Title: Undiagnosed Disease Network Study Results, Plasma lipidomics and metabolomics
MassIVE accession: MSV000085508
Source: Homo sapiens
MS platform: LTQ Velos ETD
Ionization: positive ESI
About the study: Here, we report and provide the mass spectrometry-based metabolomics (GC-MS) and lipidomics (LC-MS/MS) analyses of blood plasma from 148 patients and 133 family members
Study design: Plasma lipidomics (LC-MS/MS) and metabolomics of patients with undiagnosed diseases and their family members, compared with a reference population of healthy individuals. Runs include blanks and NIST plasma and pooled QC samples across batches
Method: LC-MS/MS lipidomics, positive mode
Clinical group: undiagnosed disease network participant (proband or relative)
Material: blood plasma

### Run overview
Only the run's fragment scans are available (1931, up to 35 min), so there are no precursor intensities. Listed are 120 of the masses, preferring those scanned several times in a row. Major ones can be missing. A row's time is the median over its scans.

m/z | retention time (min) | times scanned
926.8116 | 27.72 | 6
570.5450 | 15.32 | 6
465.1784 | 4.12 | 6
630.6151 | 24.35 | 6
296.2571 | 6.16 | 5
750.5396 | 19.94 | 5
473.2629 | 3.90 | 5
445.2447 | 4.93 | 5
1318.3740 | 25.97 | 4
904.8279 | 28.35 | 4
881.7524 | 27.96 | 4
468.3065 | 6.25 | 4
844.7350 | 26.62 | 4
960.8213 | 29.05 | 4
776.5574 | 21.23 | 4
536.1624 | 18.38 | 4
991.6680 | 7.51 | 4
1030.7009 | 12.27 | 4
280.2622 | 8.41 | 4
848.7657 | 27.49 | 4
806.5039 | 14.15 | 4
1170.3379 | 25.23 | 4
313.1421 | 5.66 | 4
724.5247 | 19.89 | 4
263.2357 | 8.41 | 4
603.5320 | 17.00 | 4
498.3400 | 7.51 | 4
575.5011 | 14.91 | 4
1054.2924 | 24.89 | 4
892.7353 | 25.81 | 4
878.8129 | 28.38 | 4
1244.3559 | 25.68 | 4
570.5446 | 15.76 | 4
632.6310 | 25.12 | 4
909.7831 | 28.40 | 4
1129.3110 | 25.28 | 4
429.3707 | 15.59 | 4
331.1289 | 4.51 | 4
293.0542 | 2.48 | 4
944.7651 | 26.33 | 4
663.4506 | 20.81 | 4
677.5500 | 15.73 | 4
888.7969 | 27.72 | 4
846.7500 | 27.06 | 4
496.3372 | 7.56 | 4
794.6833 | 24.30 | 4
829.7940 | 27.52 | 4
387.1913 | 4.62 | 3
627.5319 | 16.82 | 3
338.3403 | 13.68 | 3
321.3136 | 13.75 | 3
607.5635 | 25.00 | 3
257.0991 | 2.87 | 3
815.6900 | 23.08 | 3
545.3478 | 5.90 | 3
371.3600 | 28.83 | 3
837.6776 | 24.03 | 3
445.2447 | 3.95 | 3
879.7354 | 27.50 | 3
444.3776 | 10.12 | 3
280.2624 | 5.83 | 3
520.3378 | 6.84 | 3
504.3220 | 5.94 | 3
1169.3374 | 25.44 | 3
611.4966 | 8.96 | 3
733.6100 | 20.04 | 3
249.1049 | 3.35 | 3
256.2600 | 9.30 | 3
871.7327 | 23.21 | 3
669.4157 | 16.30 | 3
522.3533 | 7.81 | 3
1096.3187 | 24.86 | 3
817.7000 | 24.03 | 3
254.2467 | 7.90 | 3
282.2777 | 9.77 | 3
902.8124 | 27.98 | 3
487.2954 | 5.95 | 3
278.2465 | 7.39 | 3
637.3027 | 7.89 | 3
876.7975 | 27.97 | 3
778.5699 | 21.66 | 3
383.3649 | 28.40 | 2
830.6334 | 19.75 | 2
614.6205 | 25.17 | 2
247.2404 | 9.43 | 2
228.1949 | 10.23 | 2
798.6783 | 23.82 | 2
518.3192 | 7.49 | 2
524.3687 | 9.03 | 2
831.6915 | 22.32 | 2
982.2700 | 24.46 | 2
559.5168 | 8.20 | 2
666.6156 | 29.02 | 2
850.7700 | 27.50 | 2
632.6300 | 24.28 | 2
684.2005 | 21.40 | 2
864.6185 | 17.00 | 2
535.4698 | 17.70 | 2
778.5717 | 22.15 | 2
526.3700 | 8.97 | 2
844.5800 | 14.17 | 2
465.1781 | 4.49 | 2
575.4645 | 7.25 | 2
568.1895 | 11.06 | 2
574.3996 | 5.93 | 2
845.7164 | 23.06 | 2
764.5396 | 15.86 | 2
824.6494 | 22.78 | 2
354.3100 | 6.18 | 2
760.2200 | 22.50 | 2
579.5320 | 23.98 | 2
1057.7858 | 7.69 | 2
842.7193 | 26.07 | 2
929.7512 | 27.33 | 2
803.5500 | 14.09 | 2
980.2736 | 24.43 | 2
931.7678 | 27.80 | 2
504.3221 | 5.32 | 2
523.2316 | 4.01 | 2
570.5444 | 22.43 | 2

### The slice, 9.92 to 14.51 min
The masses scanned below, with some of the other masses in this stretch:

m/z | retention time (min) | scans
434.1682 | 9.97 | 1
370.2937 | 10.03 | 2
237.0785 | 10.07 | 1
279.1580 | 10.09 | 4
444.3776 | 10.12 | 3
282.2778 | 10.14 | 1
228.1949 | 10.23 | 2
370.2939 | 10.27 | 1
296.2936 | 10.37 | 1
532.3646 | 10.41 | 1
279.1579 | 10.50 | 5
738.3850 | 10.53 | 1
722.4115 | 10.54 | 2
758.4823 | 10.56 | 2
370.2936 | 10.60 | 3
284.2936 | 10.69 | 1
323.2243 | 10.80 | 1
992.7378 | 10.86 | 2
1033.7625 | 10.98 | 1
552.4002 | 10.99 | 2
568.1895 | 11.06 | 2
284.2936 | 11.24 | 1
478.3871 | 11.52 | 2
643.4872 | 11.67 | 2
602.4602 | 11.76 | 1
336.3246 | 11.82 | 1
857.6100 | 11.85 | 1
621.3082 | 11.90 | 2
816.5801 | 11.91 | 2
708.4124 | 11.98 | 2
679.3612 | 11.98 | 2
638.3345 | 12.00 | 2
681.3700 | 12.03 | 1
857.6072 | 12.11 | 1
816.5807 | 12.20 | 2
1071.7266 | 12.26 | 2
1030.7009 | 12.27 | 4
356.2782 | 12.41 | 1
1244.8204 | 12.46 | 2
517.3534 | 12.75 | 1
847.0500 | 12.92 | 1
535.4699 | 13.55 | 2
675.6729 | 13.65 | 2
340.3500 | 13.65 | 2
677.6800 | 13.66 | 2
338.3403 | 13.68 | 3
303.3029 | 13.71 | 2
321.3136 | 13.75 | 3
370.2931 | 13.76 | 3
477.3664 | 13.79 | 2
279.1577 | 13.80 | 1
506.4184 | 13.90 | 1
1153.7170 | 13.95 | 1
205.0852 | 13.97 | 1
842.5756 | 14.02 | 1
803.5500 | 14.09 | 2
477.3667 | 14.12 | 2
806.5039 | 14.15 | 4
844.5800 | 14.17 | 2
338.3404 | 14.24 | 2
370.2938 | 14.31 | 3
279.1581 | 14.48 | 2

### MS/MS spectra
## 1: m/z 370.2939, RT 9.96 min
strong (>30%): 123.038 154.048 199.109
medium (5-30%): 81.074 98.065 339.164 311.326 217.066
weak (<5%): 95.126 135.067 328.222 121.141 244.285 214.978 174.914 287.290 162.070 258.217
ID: Best ion formula, uncertain: C21H40NO4+. A better scan would help confirm this. Some main peaks are unassigned, so the spectrum may be mixed.

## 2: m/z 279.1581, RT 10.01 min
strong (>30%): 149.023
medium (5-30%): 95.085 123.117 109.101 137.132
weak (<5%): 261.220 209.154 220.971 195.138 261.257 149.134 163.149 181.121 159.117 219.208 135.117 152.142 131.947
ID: Likely formula C16H22O4 ([M+H]+, ion C16H23O4+). Likely class: Benzene and substituted derivatives.
Peak formulas, by exact mass:
- 95.085 C7H11+
- 109.101 C8H13+
- 123.117 C9H15+
- 137.132 C10H17+
- 149.023 C8H5O3+
- 209.154 C13H21O2+ (C3H2O2 lost)

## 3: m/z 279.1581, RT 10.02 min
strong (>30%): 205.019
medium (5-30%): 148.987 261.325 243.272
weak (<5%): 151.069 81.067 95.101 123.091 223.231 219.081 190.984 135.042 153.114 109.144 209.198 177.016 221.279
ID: Composition C16H23O4+; not identified further. A better scan would help confirm this. Some main peaks are unassigned, so the spectrum may be mixed.

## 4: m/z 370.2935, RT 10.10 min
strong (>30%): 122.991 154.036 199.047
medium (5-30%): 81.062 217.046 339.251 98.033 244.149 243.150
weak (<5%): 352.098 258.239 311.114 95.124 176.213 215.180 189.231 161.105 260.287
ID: Best ion formula, uncertain: C21H40NO4+. A better scan would help confirm this. Some main peaks are unassigned, so the spectrum may be mixed.

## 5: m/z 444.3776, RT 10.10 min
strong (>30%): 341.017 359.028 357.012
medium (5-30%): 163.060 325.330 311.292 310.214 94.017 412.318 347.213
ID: Likely siloxane background ion.

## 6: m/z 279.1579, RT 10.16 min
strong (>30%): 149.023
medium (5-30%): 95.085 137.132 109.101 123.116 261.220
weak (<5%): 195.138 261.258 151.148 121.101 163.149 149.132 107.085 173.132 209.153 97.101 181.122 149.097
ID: Likely formula C16H22O4 ([M+H]+, ion C16H23O4+). Likely class: Benzene and substituted derivatives.
Peak formulas, by exact mass:
- 95.085 C7H11+
- 109.101 C8H13+
- 123.116 C9H15+
- 137.132 C10H17+
- 149.023 C8H5O3+
- 195.138 C12H19O2+ (C4H4O2 lost)

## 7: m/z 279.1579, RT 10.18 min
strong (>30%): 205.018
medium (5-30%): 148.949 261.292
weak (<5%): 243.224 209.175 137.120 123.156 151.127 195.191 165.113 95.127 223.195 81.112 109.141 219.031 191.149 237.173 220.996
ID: Composition C16H23O4+; not identified further. A better scan would help confirm this. Some main peaks are unassigned, so the spectrum may be mixed.

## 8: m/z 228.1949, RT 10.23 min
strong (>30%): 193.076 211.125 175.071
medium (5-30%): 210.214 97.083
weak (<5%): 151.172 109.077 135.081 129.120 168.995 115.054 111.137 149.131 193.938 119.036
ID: Best ion formula, uncertain: C13H26NO2+. A better scan would help confirm this. Some main peaks are unassigned, so the spectrum may be mixed.

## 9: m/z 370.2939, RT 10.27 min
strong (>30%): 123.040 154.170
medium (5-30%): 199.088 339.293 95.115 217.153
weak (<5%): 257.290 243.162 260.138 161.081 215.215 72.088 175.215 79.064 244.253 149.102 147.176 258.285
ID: Best ion formula, uncertain: C21H40NO4+. A better scan would help confirm this. Some main peaks are unassigned, so the spectrum may be mixed.

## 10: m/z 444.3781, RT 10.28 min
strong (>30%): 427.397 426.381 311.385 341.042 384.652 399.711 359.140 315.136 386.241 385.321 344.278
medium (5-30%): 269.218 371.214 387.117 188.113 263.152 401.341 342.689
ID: Likely siloxane background ion. A better scan would help confirm this.

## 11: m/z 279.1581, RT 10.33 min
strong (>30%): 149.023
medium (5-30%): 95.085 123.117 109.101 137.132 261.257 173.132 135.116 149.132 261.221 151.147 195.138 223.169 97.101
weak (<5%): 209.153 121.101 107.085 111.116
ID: Likely formula C16H22O4 ([M+H]+, ion C16H23O4+). Likely class: Benzene and substituted derivatives. A better scan would help confirm this.
Structure candidates for C16H22O4 [M+H]+, most likely first:
- Dibutyl phthalate, CCCCOC(=O)c1ccccc1C(=O)OCCCC 0.17
- Diisobutyl phthalate, CC(C)COC(=O)c1ccccc1C(=O)OCC(C)C 0.09
- MEHP, CCCCC(CC)COC(=O)c1ccccc1C(=O)O 0.05
- Octyl hydrogen phthalate, CCCCCCCCOC(=O)c1ccccc1C(=O)O 0.03
- other 0.66
Peak formulas, by exact mass:
- 95.085 C7H11+
- 97.101 C7H13+
- 109.101 C8H13+
- 121.101 C9H13+
- 123.117 C9H15+
- 135.116 C10H15+
- 137.132 C10H17+
- 149.023 C8H5O3+
- 149.132 C11H17+
- 151.147 C11H19+
- 173.132 C13H17+
- 195.138 C12H19O2+ (C4H4O2 lost)
- 209.153 C13H21O2+ (C3H2O2 lost)
- 223.169 C14H23O2+ (C2O2 lost)

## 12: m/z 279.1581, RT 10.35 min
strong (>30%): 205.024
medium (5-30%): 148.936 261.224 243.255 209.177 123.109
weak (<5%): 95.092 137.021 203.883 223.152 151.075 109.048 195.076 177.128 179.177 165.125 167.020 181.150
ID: Composition C16H23O4+; not identified further. A better scan would help confirm this. Some main peaks are unassigned, so the spectrum may be mixed.

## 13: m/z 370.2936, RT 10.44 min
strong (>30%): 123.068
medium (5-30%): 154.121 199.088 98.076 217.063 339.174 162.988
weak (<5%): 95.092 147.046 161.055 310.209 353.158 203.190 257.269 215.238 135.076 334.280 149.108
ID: Best ion formula, uncertain: C21H40NO4+. A better scan would help confirm this.
Peak formulas, by exact mass:
- 123.068 C7H9NO+•
- 154.121 C9H16NO+

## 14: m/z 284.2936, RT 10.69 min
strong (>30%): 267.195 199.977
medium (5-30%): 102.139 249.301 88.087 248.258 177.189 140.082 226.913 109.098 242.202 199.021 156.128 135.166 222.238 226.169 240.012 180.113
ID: Best ion formula, uncertain: C18H38NO+.

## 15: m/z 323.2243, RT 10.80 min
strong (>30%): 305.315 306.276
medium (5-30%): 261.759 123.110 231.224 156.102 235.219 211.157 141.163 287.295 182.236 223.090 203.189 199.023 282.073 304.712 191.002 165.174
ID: Small ions: 141.163 C10H21+. Formula: undetermined. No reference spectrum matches.

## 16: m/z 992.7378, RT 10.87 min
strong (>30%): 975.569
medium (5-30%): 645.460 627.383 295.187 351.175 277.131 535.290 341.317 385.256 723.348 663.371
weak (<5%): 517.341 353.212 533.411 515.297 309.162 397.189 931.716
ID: Best ion formula, uncertain: C50H106NO17+. A better scan would help confirm this. Some main peaks are unassigned, so the spectrum may be mixed.

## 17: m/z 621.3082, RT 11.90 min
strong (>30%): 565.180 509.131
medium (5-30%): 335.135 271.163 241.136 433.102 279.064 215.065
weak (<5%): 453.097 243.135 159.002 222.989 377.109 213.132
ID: Composition C33H51O7P2+; not identified further. A better scan would help confirm this. Some main peaks are unassigned, so the spectrum may be mixed.

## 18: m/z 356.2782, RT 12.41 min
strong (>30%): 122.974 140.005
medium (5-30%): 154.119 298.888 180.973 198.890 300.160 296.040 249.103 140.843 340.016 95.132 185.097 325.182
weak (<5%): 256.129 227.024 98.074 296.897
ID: Best ion formula, uncertain: C20H38NO4+. A better scan would help confirm this. Some main peaks are unassigned, so the spectrum may be mixed.

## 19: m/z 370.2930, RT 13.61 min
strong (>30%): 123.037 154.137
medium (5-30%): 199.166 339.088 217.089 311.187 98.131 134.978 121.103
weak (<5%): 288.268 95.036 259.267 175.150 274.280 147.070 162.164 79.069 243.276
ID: Best ion formula, uncertain: C21H40NO4+. Some main peaks are unassigned, so the spectrum may be mixed.

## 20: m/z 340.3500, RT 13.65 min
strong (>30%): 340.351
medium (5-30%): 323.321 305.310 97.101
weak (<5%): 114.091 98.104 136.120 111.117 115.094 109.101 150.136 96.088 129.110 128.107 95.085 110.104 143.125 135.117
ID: Small ions: 135.117 C10H15+, 128.107 C7H14NO+, 114.091 C6H12NO+, 111.117 C8H15+, 109.101 C8H13+, 97.101 C7H13+, 95.085 C7H11+. Formula: undetermined. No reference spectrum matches.

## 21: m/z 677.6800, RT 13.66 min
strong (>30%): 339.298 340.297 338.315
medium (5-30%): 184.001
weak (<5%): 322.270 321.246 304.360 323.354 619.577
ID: Best ion formula, uncertain: C44H87N2O2+. What was isolated is the M+2 isotope of that ion.

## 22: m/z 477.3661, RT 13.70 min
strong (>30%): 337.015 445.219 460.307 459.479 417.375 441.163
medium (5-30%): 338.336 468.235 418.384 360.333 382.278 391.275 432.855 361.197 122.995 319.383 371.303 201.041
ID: Best ion formula, uncertain: C28H49N2O4+. A better scan would help confirm this. Some main peaks are unassigned, so the spectrum may be mixed.

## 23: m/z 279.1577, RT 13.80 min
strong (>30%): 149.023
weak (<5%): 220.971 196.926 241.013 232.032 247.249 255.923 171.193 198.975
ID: Likely formula C16H22O4 ([M+H]+, ion C16H23O4+). Likely class: Benzene and substituted derivatives.
Peak formulas, by exact mass:
- 149.023 C8H5O3+

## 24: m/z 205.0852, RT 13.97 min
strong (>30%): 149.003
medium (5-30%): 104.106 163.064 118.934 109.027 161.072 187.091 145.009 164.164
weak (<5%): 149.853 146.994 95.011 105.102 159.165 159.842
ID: Best ion formula, uncertain: C12H13O3+. A better scan would help confirm this. Some main peaks are unassigned, so the spectrum may be mixed.

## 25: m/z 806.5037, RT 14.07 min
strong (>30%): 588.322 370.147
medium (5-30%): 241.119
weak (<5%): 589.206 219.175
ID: Likely formula C48H69N3O6 ([M+Na]+, ion C48H69N3NaO6+). Likely class: Benzene and substituted derivatives. A better scan would help confirm this.
Peak formulas, by exact mass:
- 370.147 C27H18N2+•
- 588.322 C38H45NaO4+•

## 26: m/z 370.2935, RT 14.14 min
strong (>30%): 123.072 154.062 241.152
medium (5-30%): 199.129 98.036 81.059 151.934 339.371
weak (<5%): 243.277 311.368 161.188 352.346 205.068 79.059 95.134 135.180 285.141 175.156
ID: Best ion formula, uncertain: C21H40NO4+. A better scan would help confirm this. Some main peaks are unassigned, so the spectrum may be mixed.

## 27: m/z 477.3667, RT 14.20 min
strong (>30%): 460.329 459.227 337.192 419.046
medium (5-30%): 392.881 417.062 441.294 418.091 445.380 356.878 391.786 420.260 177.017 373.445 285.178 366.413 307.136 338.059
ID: Best ion formula, uncertain: C28H49N2O4+. A better scan would help confirm this.

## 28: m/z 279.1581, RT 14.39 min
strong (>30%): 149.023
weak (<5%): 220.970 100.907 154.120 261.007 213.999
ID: Likely formula C16H22O4 ([M+H]+, ion C16H23O4+). Likely class: Benzene and substituted derivatives.
Structure candidates for C16H22O4 [M+H]+, most likely first:
- Dibutyl phthalate, CCCCOC(=O)c1ccccc1C(=O)OCCCC 0.29
- Diisobutyl phthalate, CC(C)COC(=O)c1ccccc1C(=O)OCC(C)C 0.06
- Octyl hydrogen phthalate, CCCCCCCCOC(=O)c1ccccc1C(=O)O 0.05
- other 0.60
Peak formulas, by exact mass:
- 149.023 C8H5O3+

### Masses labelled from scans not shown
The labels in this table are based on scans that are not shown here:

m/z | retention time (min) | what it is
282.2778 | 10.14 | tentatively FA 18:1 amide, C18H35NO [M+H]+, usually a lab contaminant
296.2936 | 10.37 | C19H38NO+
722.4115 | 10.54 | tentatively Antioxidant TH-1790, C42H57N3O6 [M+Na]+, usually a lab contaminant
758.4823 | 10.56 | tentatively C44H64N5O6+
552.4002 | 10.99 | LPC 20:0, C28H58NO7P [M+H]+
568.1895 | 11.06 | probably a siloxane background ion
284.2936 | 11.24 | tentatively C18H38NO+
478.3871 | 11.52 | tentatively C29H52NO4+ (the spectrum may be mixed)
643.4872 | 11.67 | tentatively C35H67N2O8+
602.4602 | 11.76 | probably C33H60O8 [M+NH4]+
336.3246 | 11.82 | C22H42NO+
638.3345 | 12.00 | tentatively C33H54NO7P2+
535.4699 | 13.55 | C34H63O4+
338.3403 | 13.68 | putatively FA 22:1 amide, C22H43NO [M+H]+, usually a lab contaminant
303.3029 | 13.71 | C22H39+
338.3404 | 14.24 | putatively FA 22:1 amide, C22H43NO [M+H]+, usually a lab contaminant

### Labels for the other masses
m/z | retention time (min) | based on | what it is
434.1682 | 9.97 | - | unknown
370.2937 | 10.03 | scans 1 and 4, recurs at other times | tentatively C21H40NO4+ (the spectrum may be mixed) (perhaps background, or a peak's tail)
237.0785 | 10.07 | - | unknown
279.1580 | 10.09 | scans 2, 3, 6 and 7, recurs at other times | probably C16H22O4 [M+H]+ (perhaps background, or a peak's tail)
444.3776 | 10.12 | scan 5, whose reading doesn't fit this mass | unknown
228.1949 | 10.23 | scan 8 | tentatively C13H26NO2+ (the spectrum may be mixed)
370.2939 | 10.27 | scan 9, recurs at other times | tentatively C21H40NO4+ (the spectrum may be mixed) (perhaps background, or a peak's tail)
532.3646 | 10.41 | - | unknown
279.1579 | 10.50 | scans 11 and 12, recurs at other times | probably C16H22O4 [M+H]+ (perhaps background, or a peak's tail)
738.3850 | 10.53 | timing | probably [M+K]+ of the molecule that gives 722.4115 (tentatively Antioxidant TH-1790), usually a lab contaminant
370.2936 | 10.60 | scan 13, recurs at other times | tentatively C21H40NO4+ (perhaps background, or a peak's tail)
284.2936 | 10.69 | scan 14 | tentatively C18H38NO+
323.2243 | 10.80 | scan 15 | unknown
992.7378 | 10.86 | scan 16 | tentatively C50H106NO17+ (the spectrum may be mixed)
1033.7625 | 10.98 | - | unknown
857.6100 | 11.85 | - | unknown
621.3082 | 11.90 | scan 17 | probably C33H51O7P2+ (the spectrum may be mixed)
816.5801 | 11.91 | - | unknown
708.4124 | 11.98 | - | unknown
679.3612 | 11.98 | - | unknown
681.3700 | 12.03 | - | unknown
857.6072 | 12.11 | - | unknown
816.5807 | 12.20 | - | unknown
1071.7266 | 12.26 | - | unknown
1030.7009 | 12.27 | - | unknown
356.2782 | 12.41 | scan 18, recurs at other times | tentatively C20H38NO4+ (the spectrum may be mixed) (perhaps background, or a peak's tail)
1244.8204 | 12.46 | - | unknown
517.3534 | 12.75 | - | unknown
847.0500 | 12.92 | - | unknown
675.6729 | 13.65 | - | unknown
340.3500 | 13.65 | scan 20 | unknown
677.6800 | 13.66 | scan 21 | perhaps an isotope peak of C44H87N2O2+
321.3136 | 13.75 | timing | probably [M+H-NH3]+ of the molecule that gives 338.3403 (putatively FA 22:1 amide), usually a lab contaminant
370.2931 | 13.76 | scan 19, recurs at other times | tentatively C21H40NO4+ (the spectrum may be mixed) (perhaps background, or a peak's tail)
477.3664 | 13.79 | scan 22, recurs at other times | tentatively C28H49N2O4+ (the spectrum may be mixed) (perhaps background, or a peak's tail)
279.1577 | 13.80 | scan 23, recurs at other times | probably C16H22O4 [M+H]+ (perhaps background, or a peak's tail)
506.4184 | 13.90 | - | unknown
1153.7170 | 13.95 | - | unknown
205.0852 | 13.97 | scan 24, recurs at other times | tentatively C12H13O3+ (the spectrum may be mixed) (perhaps background, or a peak's tail)
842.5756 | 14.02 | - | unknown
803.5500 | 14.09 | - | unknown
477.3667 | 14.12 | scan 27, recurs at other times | tentatively C28H49N2O4+ (perhaps background, or a peak's tail)
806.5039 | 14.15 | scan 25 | probably C48H69N3O6 [M+Na]+
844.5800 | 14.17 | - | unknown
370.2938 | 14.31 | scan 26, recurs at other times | tentatively C21H40NO4+ (the spectrum may be mixed) (perhaps background, or a peak's tail)
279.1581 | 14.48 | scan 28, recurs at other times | probably C16H22O4 [M+H]+ (perhaps background, or a peak's tail)

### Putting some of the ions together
- At 10.54 min, 2 masses probably come from one molecule, tentatively Antioxidant TH-1790 (C42H57N3O6), usually a lab contaminant: 722.4115 [M+Na]+ and 738.3850 [M+K]+.
- At 13.68 min, 2 masses probably come from one molecule, putatively FA 22:1 amide (C22H43NO), usually a lab contaminant: 338.3403 [M+H]+ and 321.3136 [M+H-NH3]+.